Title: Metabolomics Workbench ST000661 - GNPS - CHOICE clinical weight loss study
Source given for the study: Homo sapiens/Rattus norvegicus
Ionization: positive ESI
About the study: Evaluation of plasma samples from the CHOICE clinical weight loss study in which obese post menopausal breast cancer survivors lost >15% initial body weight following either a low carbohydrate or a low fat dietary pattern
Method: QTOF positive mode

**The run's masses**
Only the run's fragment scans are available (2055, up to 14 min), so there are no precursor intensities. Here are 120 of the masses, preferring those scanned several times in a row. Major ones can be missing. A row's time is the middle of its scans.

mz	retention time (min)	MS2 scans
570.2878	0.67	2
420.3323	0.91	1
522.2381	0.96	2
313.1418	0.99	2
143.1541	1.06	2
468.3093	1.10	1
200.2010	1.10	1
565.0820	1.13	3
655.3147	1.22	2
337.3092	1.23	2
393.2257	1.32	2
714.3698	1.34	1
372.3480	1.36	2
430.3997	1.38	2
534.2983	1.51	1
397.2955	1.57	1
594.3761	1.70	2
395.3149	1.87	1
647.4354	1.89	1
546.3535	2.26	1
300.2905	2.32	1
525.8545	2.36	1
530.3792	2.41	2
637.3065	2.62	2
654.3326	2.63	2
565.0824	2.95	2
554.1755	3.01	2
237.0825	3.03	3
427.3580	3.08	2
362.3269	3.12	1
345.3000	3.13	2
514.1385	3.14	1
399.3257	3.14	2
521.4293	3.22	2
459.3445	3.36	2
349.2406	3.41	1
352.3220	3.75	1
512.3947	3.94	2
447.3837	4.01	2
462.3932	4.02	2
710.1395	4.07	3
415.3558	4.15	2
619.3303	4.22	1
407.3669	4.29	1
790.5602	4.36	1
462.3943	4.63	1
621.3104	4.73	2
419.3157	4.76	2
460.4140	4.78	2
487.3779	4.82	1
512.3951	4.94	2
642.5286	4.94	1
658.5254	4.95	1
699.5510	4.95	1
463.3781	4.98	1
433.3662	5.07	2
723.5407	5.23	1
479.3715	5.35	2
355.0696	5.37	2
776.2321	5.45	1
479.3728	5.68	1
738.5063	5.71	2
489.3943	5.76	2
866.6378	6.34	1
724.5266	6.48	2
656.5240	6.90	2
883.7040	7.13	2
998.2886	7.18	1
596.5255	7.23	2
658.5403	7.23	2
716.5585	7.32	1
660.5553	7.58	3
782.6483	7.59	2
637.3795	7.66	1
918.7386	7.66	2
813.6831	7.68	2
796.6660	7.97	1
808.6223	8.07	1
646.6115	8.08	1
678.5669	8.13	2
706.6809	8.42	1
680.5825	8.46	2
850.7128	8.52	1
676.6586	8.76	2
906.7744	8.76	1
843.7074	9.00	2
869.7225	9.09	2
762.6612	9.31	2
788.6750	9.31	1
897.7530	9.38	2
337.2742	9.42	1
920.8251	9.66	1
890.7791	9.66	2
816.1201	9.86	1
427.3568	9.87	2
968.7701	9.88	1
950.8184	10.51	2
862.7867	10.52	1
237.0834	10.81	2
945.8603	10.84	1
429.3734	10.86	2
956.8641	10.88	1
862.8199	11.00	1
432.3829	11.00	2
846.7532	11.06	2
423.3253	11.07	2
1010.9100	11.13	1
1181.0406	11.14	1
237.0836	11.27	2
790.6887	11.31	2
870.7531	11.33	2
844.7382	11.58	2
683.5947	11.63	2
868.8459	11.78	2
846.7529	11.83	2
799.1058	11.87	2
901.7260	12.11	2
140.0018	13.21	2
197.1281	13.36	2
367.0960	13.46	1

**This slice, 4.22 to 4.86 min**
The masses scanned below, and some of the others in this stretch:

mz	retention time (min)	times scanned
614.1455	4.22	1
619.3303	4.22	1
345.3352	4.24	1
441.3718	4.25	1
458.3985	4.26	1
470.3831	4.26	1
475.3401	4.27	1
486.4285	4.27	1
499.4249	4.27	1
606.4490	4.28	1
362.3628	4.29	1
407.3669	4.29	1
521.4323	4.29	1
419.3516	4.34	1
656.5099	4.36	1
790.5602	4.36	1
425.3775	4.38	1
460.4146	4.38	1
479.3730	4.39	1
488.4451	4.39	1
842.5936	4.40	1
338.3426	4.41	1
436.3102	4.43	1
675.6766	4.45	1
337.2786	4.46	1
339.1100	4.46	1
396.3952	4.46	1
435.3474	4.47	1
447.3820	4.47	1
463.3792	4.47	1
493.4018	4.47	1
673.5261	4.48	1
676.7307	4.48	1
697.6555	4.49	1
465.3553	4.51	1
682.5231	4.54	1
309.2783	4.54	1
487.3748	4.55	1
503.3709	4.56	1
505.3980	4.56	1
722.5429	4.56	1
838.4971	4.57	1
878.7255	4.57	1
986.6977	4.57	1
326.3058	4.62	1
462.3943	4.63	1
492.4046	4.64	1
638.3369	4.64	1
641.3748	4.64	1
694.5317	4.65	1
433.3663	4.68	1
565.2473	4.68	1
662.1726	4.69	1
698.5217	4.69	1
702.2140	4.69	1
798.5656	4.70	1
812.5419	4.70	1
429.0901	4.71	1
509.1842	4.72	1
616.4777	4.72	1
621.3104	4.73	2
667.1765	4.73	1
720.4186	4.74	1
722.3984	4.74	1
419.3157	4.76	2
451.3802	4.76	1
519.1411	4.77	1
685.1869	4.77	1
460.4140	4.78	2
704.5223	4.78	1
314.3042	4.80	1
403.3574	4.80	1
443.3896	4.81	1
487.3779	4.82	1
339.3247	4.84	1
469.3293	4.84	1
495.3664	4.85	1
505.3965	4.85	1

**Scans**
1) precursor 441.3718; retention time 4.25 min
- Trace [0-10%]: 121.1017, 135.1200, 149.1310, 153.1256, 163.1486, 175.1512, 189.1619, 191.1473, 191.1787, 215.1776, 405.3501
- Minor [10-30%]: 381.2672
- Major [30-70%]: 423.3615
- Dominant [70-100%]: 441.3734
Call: Ion formula C30H49O2+; adduct and structure open.

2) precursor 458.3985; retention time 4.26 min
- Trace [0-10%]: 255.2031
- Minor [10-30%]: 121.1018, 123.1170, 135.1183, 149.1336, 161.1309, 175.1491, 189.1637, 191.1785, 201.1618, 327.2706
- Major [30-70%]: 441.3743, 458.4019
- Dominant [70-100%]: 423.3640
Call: Ion C30H52NO2+, likely [M+NH4]+ of C30H48O2; structure open.
Peak assignments: 121.1018 = C9H13+ | 123.1170 = C9H15+ | 149.1336 = C11H17+ | 175.1491 = C13H19+ | 189.1637 = C14H21+ | 327.2706 = C23H35O+ | 423.3640 = C30H47O+ loss of H2O + NH3 | 441.3743 = C30H49O2+ loss of NH3 | 458.4019 = precursor

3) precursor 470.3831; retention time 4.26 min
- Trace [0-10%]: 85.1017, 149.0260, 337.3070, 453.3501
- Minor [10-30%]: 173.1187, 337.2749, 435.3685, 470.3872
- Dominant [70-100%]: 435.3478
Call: Best ion formula, uncertain: C27H52NO5+.
Peak assignments: 85.1017 = C6H13+ | 337.2749 = C21H37O3+ | 435.3478 = C27H47O4+ loss of H2O + NH3 | 470.3872 = precursor

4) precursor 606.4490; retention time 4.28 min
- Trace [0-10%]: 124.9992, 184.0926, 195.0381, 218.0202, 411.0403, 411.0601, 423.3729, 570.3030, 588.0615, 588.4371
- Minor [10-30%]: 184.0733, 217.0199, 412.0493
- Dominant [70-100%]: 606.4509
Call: Ion C32H65NO7P+, likely [M+H]+ of C32H64NO7P; structure open.

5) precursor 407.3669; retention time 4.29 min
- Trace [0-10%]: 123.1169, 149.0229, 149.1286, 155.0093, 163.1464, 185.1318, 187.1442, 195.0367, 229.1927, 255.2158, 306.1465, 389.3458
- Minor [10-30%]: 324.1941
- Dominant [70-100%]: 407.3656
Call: Small ions: 149.1286 C6H17N2O2+, 123.1169 C9H15+.

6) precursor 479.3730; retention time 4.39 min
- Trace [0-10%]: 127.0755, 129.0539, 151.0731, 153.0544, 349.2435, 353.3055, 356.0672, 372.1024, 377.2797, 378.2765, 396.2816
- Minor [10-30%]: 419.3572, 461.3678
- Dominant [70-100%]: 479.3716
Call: Best ion formula, uncertain: C29H51O5+.

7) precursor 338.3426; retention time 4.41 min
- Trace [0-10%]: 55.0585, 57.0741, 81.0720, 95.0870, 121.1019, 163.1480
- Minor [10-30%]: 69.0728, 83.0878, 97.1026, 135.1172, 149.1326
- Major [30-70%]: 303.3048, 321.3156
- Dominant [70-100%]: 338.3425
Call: Tentatively the lipid FA 22:1 amide (C22H43NO, [M+H]+).
Peak assignments: 121.1019 = C9H13+ | 135.1172 = C10H15+ | 149.1326 = C11H17+ | 163.1480 = C12H19+ | 303.3048 = C22H39+ loss of H2O + NH3 | 321.3156 = C22H41O+ loss of NH3 | 338.3425 = precursor

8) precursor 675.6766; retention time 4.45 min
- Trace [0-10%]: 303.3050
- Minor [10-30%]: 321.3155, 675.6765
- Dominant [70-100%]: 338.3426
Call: Appears at about the same time as scan 7, and together they fit one molecule, C22H43NO, as [M+H]+ there and [2M+H]+ here. That would make the ion C44H87N2O2+.
Peak assignments: 303.3050 = C22H39+ | 321.3155 = C22H41O+ | 338.3426 = C22H44NO+ | 675.6765 = precursor

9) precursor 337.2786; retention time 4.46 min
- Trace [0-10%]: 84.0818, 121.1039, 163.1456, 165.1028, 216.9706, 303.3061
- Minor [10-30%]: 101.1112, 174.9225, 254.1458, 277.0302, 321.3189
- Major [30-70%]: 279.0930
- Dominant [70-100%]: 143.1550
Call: Small ions: 84.0818 C5H10N+.

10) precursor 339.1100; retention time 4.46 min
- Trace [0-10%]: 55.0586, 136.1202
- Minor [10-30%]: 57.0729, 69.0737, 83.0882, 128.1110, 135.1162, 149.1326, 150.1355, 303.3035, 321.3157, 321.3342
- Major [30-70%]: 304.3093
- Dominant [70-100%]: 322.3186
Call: Small ions: 149.1326 C11H17+, 135.1162 C10H15+.

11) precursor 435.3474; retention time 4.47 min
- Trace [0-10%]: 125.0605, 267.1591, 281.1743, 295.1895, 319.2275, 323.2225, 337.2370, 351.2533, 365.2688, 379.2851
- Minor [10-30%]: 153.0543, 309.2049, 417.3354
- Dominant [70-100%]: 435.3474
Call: Best ion formula, uncertain: C27H47O4+.
Peak assignments: 125.0605 = C7H9O2+ | 153.0543 = C8H9O3+ | 267.1591 = C15H23O4+ | 281.1743 = C16H25O4+ | 295.1895 = C17H27O4+ | 319.2275 = C20H31O3+ | 323.2225 = C19H31O4+ | 337.2370 = C20H33O4+ loss of C7H14 | 351.2533 = C21H35O4+ loss of C6H12 | 365.2688 = C22H37O4+ loss of C5H10 | 379.2851 = C23H39O4+ loss of C4H8 | 417.3354 = C27H45O3+ loss of H2O | 435.3474 = precursor

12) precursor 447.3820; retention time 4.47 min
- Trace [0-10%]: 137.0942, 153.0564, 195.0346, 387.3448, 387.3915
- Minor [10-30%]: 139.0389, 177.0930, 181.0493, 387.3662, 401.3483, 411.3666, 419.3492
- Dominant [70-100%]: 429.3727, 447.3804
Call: Ion formula C29H51O3+; adduct and structure open.
Ranked candidates for C29H50O3 [M+H]+: Tocopherylquinone, CC1=C(C)C(=O)C(CCC(C)(O)CCCC(C)CCCC(C)CCCC(C)C)=C(C)C1=O: 0.35 | something else: 0.65
Peak assignments: 139.0389 = C7H7O3+ | 429.3727 = C29H49O2+ loss of H2O | 447.3804 = precursor

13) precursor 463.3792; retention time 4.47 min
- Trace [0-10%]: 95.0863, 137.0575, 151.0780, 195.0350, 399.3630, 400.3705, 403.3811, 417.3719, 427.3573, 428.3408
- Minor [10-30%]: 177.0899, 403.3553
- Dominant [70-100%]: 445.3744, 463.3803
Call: Ion formula C29H51O4+; adduct and structure open. A better scan would help confirm this.

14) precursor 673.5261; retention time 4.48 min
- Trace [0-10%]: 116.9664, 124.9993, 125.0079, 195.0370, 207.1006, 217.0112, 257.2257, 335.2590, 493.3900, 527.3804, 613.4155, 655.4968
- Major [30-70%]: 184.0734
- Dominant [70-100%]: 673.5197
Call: SM 32:2;O2, C37H73N2O6P, [M+H]+; sphingomyelin by its class-specific fragments.
Peak assignments: 184.0734 = C5H15NO4P+ | 257.2257 = C19H29+ | 335.2590 = C21H35O3+

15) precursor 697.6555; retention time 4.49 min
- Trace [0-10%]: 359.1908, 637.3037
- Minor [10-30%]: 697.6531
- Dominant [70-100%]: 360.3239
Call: Best ion formula, uncertain: C44H86N2NaO2+. A better scan would help confirm this.
Peak assignments: 360.3239 = C22H43NNaO+ | 697.6531 = precursor

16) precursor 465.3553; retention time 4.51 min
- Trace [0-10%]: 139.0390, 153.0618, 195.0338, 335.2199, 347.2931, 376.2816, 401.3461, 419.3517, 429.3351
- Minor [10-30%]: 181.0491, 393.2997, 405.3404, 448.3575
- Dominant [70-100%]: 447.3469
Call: Neutral losses: H2O to 447.3469. Tentative formulas, best first: C26H50NaO5+, score 0.19.

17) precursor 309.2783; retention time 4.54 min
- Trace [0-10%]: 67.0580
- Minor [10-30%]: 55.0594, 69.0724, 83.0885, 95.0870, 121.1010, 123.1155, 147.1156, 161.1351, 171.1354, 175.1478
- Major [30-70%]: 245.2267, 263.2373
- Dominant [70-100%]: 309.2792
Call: Ion C20H37O2+, likely [M+H]+ of C20H36O2; structure open. Class: Fatty Acyls. A better scan would help confirm this.
Peak assignments: 121.1010 = C9H13+ | 245.2267 = C18H29+ | 263.2373 = C18H31O+ loss of C2H6O | 309.2792 = precursor

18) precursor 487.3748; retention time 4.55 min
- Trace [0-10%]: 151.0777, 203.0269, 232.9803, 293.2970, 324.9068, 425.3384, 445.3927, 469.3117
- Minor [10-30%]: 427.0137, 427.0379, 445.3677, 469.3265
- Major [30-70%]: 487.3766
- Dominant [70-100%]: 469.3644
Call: Best ion formula, uncertain: C31H51O4+. A better scan would help confirm this.

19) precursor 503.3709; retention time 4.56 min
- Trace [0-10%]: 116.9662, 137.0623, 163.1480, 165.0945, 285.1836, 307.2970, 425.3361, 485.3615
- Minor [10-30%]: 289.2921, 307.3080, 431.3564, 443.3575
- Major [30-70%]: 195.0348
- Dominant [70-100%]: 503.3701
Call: Neutral losses: H2O to 485.3615. Small ions: 163.1480 C12H19+.

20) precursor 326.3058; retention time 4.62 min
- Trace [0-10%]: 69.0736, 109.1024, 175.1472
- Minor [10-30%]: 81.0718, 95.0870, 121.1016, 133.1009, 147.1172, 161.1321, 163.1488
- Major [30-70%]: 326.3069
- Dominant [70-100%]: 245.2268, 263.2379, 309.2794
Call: Appears at about the same time as scan 17, and together they fit one molecule, C20H36O2, as [M+H]+ there and [M+NH4]+ here. So this ion is probably C20H40NO2+.
Peak assignments: 109.1024 = C8H13+ | 121.1016 = C9H13+ | 133.1009 = C10H13+ | 147.1172 = C11H15+ | 161.1321 = C12H17+ | 163.1488 = C12H19+ | 245.2268 = C18H29+ | 263.2379 = C18H31O+ | 309.2794 = C20H37O2+ loss of NH3 | 326.3069 = precursor

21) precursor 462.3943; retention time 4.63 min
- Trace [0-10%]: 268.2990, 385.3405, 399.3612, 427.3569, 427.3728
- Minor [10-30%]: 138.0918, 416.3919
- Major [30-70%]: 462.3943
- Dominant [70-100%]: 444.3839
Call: Ion formula C29H52NO3+; adduct and structure open.
Peak assignments: 138.0918 = C8H12NO+ | 268.2990 = C18H38N+ | 444.3839 = C29H50NO2+ loss of H2O | 462.3943 = precursor

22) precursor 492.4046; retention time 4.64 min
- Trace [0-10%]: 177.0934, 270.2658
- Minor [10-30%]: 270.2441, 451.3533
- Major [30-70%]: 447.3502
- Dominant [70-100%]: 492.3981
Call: Tentative formulas, best first: C30H54NO4+, score 0.59. If right, neutral C30H53NO4, [M+H]+. Assuming C30H54NO4+: assigned ions: 447.3502 C28H47O4+, 270.2441 C16H32NO2+.

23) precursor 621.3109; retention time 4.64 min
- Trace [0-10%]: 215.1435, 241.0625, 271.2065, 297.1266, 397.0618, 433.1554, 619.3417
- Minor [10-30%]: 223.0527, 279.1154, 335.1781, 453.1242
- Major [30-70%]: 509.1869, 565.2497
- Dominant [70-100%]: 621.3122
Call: Ion C33H51O7P2+, likely [M+H]+ of C33H50O7P2; structure open. Class: Benzene and substituted derivatives.
Peak assignments: 215.1435 = C15H19O+ | 223.0527 = C11H12O3P+ | 271.2065 = C19H27O+ | 279.1154 = C15H20O3P+ | 335.1781 = C19H28O3P+ | 397.0618 = C17H19O7P2+ | 433.1554 = C19H31O7P2+ | 453.1242 = C21H27O7P2+ | 509.1869 = C25H35O7P2+ | 565.2497 = C29H43O7P2+ loss of C4H8 | 621.3122 = precursor

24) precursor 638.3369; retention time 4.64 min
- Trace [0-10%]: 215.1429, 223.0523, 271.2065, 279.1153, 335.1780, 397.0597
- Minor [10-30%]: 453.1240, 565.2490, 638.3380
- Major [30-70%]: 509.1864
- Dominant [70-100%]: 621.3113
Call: Best ion formula, uncertain: C33H54NO7P2+.
Ranked candidates for C33H50O7P2 [M+NH4]+: CC(C)(C)c1ccc(OP2OCC3(CO2)COP(=O)(Oc2ccc(C(C)(C)C)cc2C(C)(C)C)OC3)c(C(C)(C)C)c1: 0.39 | something else: 0.61
Peak assignments: 223.0523 = C11H12O3P+ | 271.2065 = C19H27O+ | 279.1153 = C15H20O3P+ | 335.1780 = C19H28O3P+ | 453.1240 = C21H27O7P2+ | 509.1864 = C25H35O7P2+ | 565.2490 = C29H43O7P2+ loss of C4H11N | 621.3113 = C33H51O7P2+ loss of NH3 | 638.3380 = precursor

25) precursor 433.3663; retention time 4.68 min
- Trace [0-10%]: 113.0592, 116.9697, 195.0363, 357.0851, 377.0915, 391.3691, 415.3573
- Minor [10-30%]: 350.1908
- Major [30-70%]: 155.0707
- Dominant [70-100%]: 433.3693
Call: Neutral losses: H2O to 415.3573. Tentative formulas, best first: C28H49O3+, score 0.92. If right, neutral C28H48O3, [M+H]+. Assuming C28H49O3+: assigned ions: 415.3573 C28H47O2+, 155.0707 C8H11O3+, 113.0592 C6H9O2+.

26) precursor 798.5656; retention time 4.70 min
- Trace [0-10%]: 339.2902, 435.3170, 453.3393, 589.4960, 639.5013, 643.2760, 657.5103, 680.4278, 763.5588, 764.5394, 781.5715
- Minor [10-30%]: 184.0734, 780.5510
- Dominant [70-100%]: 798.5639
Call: Best ion formula, uncertain: C44H81NO9P+. A better scan would help confirm this.
Peak assignments: 184.0734 = C5H15NO4P+ | 339.2902 = C21H39O3+ | 639.5013 = C41H67O5+ | 798.5639 = precursor

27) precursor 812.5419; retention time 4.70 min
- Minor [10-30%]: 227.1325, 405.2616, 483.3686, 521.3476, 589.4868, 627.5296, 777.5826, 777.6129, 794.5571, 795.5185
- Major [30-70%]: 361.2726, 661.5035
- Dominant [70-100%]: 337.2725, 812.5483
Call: Ion C44H79NO10P+, likely [M+NH4]+ of C44H75O10P; structure open. Class: Glycerophospholipids.
Peak assignments: 361.2726 = C23H37O3+ | 483.3686 = C28H51O6+ | 521.3476 = C30H49O7+ | 589.4868 = C37H65O5+ | 661.5035 = C40H69O7+ | 795.5185 = C44H76O10P+ loss of NH3 | 812.5483 = precursor

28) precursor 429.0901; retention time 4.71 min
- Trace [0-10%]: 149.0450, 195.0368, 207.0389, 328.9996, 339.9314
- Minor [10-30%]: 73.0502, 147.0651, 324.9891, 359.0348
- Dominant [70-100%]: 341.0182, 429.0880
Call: Reads as siloxane background ion.

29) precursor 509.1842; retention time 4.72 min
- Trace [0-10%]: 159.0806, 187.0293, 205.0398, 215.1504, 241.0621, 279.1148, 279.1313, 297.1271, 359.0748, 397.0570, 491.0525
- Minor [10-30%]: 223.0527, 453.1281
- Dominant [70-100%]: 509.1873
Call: Reads as metal adduct ion.

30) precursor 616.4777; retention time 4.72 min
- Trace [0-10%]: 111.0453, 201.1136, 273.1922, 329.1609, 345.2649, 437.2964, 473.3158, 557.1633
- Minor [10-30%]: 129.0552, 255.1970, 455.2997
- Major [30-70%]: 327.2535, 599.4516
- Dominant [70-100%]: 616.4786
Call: Best ion formula, uncertain: C34H66NO8+.
Ranked candidates for C34H62O8 [M+NH4]+: CCCCCCCCCOC(=O)CCCCC(=O)OCCCCOC(=O)CCCCC(=O)OCCCCCCCCC (in silico): 0.07 | CC(C)CCCCCCOC(=O)CCCCC(=O)OCCCCOC(=O)CCCCC(=O)OCCCCCCC(C)C (in silico): 0.03 | something else: 0.90
Peak assignments: 111.0453 = C6H7O2+ | 129.0552 = C6H9O3+ | 201.1136 = C10H17O4+ | 255.1970 = C15H27O3+ | 327.2535 = C19H35O4+ | 329.1609 = C16H25O7+ | 345.2649 = C19H37O5+ | 599.4516 = C34H63O8+ loss of NH3 | 616.4786 = precursor

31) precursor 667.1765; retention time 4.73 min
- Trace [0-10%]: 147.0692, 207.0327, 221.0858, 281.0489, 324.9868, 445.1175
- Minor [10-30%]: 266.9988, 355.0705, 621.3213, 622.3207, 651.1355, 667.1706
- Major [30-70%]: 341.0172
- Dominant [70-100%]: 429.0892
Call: Reads as siloxane background ion.

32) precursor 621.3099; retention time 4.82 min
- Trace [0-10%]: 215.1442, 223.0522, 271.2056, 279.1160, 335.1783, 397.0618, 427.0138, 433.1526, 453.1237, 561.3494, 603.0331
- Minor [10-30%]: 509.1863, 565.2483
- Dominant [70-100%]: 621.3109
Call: Ion C33H51O7P2+, likely [M+H]+ of C33H50O7P2; structure open. Class: Benzene and substituted derivatives.
Peak assignments: 215.1442 = C15H19O+ | 223.0522 = C11H12O3P+ | 271.2056 = C19H27O+ | 335.1783 = C19H28O3P+ | 397.0618 = C17H19O7P2+ | 433.1526 = C19H31O7P2+ | 453.1237 = C21H27O7P2+ | 509.1863 = C25H35O7P2+ | 565.2483 = C29H43O7P2+ loss of C4H8 | 621.3109 = precursor

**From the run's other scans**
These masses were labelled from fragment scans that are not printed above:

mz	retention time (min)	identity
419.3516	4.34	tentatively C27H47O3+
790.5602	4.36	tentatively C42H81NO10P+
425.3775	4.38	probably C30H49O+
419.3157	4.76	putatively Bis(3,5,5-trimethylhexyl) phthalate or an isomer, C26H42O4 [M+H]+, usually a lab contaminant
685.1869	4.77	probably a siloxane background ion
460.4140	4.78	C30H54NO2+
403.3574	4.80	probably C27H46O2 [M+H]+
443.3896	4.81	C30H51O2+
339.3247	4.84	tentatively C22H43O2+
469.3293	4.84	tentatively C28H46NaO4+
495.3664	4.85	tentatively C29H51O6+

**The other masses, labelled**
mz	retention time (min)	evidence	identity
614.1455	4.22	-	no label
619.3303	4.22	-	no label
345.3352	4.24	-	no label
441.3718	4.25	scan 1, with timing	probably [M+H]+ of the molecule that gives 458.3985 (C30H48O2)
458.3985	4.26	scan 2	probably C30H48O2 [M+NH4]+
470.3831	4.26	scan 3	tentatively C27H52NO5+
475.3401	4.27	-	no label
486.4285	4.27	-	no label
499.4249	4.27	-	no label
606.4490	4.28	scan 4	probably C32H64NO7P [M+H]+
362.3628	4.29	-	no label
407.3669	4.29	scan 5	no label
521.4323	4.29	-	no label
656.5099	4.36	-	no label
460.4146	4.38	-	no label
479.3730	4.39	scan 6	tentatively C29H51O5+
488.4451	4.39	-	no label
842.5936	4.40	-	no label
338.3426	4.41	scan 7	tentatively FA 22:1 amide, C22H43NO [M+H]+, usually a lab contaminant
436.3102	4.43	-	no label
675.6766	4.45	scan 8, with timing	probably [2M+H]+ of the molecule that gives 338.3426 (tentatively FA 22:1 amide), usually a lab contaminant
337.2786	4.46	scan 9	no label
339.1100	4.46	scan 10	no label
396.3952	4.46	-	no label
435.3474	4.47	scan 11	tentatively C27H47O4+
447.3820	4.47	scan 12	C29H51O3+
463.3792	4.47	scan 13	probably C29H51O4+
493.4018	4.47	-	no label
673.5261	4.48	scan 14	SM 32:2;O2, C37H73N2O6P [M+H]+
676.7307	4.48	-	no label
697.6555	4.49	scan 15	tentatively C44H86N2NaO2+
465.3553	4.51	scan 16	no label
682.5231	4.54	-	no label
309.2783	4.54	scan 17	probably C20H36O2 [M+H]+
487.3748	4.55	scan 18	tentatively C31H51O4+
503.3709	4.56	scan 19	no label
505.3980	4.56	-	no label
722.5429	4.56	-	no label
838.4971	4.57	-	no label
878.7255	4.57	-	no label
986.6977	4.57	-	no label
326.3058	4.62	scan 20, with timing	probably [M+NH4]+ of the molecule that gives 309.2783 (C20H36O2)
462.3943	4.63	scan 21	C29H52NO3+
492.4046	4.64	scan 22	no label
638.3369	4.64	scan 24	tentatively C33H54NO7P2+
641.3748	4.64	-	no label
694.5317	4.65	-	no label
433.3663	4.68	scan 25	no label
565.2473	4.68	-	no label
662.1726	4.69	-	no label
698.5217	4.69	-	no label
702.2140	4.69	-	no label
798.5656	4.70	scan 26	tentatively C44H81NO9P+
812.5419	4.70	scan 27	probably C44H75O10P [M+NH4]+
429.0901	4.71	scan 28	probably a siloxane background ion
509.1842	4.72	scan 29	probably a metal adduct ion
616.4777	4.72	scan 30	tentatively C34H66NO8+
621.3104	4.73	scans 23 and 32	probably C33H50O7P2 [M+H]+
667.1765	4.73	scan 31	probably a siloxane background ion
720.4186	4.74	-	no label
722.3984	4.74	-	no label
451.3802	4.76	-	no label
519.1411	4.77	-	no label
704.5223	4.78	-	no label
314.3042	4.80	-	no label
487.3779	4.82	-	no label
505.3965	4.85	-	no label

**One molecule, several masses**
- At 4.26 min, 2 masses probably come from one molecule, C30H48O2: 458.3985 [M+NH4]+ and 441.3718 [M+H]+.
- At 4.41 min, 2 masses probably come from one molecule, tentatively FA 22:1 amide (C22H43NO), usually a lab contaminant: 338.3426 [M+H]+ and 675.6766 [2M+H]+.
- At 4.54 min, 2 masses probably come from one molecule, C20H36O2: 309.2783 [M+H]+ and 326.3058 [M+NH4]+.